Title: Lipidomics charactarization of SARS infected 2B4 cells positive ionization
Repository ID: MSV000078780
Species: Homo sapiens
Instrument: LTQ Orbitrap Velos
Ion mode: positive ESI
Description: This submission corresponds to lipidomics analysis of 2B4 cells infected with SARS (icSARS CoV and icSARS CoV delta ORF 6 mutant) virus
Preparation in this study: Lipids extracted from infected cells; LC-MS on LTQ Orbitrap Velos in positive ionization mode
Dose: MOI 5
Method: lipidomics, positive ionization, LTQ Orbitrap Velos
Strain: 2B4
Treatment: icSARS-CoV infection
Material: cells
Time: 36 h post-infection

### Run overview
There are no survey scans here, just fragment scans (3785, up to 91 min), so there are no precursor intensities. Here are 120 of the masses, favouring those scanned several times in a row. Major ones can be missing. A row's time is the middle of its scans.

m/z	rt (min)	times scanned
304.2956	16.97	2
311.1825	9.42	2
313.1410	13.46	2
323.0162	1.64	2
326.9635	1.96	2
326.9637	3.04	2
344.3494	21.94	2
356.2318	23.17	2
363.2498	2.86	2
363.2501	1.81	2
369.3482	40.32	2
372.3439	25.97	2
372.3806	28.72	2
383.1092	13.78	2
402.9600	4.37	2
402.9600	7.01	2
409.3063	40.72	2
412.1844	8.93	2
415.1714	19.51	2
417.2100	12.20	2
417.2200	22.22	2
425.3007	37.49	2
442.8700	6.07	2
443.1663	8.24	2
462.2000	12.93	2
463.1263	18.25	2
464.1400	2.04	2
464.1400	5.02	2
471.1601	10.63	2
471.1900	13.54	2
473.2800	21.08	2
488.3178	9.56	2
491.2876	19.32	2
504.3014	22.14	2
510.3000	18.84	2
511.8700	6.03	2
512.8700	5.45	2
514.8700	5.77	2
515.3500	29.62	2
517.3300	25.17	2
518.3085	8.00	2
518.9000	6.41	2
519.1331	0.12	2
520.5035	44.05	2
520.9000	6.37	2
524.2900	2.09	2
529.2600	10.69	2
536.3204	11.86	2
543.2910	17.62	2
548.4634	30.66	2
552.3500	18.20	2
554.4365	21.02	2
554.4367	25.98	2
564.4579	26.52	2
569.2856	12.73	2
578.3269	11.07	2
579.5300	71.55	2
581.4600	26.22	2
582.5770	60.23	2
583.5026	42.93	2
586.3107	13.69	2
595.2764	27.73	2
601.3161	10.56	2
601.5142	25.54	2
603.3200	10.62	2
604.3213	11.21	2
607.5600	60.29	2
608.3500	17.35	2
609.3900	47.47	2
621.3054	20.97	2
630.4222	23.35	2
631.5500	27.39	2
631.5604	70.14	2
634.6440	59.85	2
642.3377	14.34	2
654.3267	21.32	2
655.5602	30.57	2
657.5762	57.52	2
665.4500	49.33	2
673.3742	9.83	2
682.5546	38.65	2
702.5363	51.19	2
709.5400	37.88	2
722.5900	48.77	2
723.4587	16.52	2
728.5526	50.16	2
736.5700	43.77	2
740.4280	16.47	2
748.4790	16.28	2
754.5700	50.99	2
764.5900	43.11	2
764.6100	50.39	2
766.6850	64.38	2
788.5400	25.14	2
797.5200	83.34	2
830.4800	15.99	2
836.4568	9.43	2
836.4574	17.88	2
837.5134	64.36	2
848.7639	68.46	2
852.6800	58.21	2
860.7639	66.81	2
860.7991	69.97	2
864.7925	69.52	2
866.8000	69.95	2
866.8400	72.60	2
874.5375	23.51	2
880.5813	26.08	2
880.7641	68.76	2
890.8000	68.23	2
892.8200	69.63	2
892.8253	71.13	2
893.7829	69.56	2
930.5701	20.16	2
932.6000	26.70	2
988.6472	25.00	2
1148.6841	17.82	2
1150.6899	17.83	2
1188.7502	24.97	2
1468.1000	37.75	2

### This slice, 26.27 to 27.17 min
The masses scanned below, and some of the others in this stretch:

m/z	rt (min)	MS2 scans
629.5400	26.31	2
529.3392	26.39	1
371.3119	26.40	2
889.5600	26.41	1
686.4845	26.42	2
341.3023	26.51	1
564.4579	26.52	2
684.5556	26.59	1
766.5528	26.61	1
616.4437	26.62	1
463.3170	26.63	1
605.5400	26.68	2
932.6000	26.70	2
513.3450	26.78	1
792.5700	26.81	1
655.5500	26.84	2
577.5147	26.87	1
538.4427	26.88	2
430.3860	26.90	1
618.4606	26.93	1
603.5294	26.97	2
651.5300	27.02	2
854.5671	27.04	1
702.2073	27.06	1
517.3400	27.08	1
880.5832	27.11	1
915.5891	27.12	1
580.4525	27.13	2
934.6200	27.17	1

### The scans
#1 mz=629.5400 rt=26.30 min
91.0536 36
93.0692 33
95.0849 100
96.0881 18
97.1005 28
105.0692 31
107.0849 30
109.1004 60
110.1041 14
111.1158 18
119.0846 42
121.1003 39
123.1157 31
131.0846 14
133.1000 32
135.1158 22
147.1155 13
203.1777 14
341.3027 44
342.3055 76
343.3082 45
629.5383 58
By mass alone: 121.1003 C9H13+, 119.0846 C9H11+, 109.1004 C8H13+, 95.0849 C7H11+, 91.0536 C7H7+. Possible markers: 91.0536 (benzyl or tropylium).

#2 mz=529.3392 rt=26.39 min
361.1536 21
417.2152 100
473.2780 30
Losses from the precursor: C4H8 to 473.2780. Peaks explained: 473.2780 C28H42O4P+, 417.2152 C24H34O4P+, 361.1536 C20H26O4P+. Tentative composition C32H50O4P+.

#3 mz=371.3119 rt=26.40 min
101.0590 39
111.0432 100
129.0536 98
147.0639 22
Fragment formulas: 147.0639 C6H11O4+, 129.0536 C6H9O3+, 111.0432 C6H7O2+, 101.0590 C5H9O2+. [M+H]+ of C22H42O4, probably Di(2-ethylhexyl) adipate, CCCCC(CC)COC(=O)CCCCC(=O)OCC(CC)CCCC. Class: Fatty Acyls.
Possible structures for C22H42O4 [M+H]+ (probability): Di(2-ethylhexyl) adipate, CCCCC(CC)COC(=O)CCCCC(=O)OCC(CC)CCCC (0.76); Dioctyl adipate, CCCCCCCCOC(=O)CCCCC(=O)OCCCCCCCC (0.07); something else (0.17)

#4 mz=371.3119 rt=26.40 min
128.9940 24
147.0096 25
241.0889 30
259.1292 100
The ion is C22H43O4+. A better scan would help confirm this. Some main peaks are unassigned, so the spectrum may be mixed.

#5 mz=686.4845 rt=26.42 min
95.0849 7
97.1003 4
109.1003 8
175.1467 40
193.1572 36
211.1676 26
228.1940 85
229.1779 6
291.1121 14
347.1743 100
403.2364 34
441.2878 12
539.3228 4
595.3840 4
By mass alone: 109.1003 C8H13+, 95.0849 C7H11+. Tentative formulas, best first: C41H69NO5P+ 0.31.

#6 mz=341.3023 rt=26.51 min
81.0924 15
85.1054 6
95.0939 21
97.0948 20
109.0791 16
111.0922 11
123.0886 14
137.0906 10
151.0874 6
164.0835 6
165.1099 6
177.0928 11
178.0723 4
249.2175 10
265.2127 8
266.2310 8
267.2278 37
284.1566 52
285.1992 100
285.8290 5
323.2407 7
Tentative composition C21H41O3+. A better scan would help confirm this. Some main peaks are unassigned, so the spectrum may be mixed.

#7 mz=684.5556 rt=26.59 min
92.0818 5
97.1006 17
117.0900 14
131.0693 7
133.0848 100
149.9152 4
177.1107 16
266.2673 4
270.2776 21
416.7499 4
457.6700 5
The ion is C36H78NO10+. Class: Organooxygen compounds.

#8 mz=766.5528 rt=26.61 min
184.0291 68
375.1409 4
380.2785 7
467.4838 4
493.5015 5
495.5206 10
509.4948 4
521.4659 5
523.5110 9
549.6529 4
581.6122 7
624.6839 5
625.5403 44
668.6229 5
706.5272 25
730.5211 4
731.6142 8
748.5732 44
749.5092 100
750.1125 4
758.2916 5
Tentative composition C40H81NO10P+. A better scan would help confirm this. Some main peaks are unassigned, so the spectrum may be mixed.

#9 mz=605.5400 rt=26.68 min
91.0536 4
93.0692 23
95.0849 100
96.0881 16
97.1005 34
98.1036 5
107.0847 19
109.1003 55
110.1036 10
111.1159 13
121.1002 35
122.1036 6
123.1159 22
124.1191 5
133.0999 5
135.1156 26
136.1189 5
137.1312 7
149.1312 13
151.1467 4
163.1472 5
By mass alone: 135.1156 C10H15+, 121.1002 C9H13+, 109.1003 C8H13+, 97.1005 C7H13+, 95.0849 C7H11+. Tentative formulas, best first: C34H73N2O6+ 0.11.

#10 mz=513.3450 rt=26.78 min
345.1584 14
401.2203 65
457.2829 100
Losses from the precursor: C4H8 to 457.2829. Assigned product ions: 457.2829 C28H42O3P+, 401.2203 C24H34O3P+. Tentative composition C32H50O3P+.
Possible structures for C32H49O3P [M+H]+ (probability): CC(C)COp1oc2c(C(C)(C)C)cc(C(C)(C)C)cc2c2cc(C(C)(C)C)cc(C(C)(C)C)c2o1 (0.12); CCCCOp1oc2c(C(C)(C)C)cc(C(C)(C)C)cc2c2cc(C(C)(C)C)cc(C(C)(C)C)c2o1 (in silico) (0.08); CC(C)COp1oc2c(CC(C)C)cc(CC(C)C)cc2c2cc(CC(C)C)cc(CC(C)C)c2o1 (0.04); something else (0.76)

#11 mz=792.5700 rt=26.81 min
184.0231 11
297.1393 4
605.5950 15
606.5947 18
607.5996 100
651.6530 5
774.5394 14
A weak lead: PS 36:0, C42H82NO10P, [M+H]+. A better scan would help confirm this.

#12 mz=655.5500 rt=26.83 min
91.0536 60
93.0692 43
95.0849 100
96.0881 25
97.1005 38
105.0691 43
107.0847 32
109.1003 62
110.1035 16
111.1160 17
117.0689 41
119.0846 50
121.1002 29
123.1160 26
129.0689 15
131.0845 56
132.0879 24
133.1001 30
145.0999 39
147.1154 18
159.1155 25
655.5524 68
By mass alone: 131.0845 C10H11+, 119.0846 C9H11+, 109.1003 C8H13+, 95.0849 C7H11+, 91.0536 C7H7+. Possible markers: 91.0536 (benzyl or tropylium). Tentative formulas, best first: C45H71N2O+ 0.30.

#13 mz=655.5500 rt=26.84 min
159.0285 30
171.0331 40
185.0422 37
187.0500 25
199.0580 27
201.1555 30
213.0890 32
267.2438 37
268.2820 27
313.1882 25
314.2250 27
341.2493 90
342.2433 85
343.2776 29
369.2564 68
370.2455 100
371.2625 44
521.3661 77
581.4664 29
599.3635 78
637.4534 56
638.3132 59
Tentative composition C43H73O4+. The selected precursor is its M+2 isotope peak.

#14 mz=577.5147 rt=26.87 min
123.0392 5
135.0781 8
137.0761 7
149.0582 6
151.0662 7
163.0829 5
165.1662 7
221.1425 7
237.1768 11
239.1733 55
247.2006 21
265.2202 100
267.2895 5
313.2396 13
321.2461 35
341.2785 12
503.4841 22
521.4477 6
Tentative composition C37H69O4+. A better scan would help confirm this.

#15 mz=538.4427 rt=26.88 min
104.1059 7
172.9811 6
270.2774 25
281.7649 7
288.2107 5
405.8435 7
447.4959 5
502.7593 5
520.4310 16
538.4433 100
Fragments: 520.4310 C32H58NO4+, 270.2774 C17H36NO+, 104.1059 C5H14NO+. Tentative composition C32H60NO5+.

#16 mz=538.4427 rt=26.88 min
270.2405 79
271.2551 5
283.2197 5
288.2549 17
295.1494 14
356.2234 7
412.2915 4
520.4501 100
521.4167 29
Losses from the precursor: NH3 to 521.4167. Tentative composition C32H60NO5+. A better scan would help confirm this.

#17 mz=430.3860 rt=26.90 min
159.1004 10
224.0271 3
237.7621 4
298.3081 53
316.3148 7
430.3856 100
Fragments: 298.3081 C19H40NO+, 159.1004 C8H15O3+. Tentative composition C25H52NO4+.

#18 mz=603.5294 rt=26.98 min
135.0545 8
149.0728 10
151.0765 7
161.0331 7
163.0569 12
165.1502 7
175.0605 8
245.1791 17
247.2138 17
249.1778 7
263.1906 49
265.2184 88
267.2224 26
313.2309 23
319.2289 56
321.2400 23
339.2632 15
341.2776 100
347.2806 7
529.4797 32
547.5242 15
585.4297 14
Tentative composition C39H71O4+.

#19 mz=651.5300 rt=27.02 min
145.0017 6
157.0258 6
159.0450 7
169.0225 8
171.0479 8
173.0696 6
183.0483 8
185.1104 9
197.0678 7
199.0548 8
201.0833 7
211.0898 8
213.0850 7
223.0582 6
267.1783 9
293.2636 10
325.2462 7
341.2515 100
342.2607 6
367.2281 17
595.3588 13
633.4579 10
The ion is C43H71O4+. A better scan would help confirm this. Some main peaks are unassigned, so the spectrum may be mixed.

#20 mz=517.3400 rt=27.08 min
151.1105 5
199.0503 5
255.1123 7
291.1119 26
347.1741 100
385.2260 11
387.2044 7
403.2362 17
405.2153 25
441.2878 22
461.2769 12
Assigned product ions: 405.2153 C23H34O4P+, 403.2362 C24H36O3P+, 347.1741 C20H28O3P+, 291.1119 C16H20O3P+. Tentative composition C31H50O4P+.

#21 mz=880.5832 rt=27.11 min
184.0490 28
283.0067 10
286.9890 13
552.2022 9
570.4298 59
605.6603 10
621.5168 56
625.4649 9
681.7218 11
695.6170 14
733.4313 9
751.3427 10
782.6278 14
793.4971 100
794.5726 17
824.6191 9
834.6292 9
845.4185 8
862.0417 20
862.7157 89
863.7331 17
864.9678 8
Assigned product ions: 621.5168 C35H74O6P+, 570.4298 C32H60NO7+. Tentative composition C45H87NO13P+.

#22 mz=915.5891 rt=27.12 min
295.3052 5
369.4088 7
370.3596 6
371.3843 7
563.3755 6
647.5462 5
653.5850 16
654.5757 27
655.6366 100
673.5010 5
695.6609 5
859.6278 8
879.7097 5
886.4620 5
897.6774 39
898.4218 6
Tentative composition C49H88O13P+. A better scan would help confirm this.

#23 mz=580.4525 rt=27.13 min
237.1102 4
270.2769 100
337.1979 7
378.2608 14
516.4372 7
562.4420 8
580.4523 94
Tentative composition C34H62NO6+. A better scan would help confirm this.

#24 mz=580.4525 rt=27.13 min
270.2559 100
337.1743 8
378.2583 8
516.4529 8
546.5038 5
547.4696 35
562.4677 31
Tentative composition C34H62NO6+. A better scan would help confirm this.

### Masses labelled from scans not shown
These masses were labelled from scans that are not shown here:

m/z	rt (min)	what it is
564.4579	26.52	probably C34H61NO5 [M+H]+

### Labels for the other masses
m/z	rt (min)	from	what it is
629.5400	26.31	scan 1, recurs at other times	unknown (perhaps background, or a peak's tail)
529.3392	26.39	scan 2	tentatively C32H50O4P+
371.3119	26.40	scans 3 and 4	likely Di(2-ethylhexyl) adipate, C22H42O4 [M+H]+, usually a lab contaminant
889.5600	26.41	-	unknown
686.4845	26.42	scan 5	unknown
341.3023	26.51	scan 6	tentatively C21H41O3+ (the spectrum may be mixed)
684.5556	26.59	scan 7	C36H78NO10+
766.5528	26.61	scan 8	tentatively C40H81NO10P+ (the spectrum may be mixed)
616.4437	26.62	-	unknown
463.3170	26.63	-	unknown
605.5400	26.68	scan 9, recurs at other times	unknown (perhaps background, or a peak's tail)
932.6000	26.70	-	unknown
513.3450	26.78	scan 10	tentatively C32H50O3P+
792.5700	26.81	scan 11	tentatively PS 36:0, C42H82NO10P [M+H]+
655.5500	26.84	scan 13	perhaps an isotope peak of C43H73O4+
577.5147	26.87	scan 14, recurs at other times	tentatively C37H69O4+ (perhaps background, or a peak's tail)
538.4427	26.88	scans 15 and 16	tentatively C32H60NO5+
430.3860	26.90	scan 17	tentatively C25H52NO4+
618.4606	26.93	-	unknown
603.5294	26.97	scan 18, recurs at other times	tentatively C39H71O4+ (perhaps background, or a peak's tail)
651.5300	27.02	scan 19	probably C43H71O4+ (the spectrum may be mixed)
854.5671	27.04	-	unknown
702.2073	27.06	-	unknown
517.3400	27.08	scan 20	tentatively C31H50O4P+
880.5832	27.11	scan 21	tentatively C45H87NO13P+
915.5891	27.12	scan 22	tentatively C49H88O13P+
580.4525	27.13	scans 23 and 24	tentatively C34H62NO6+
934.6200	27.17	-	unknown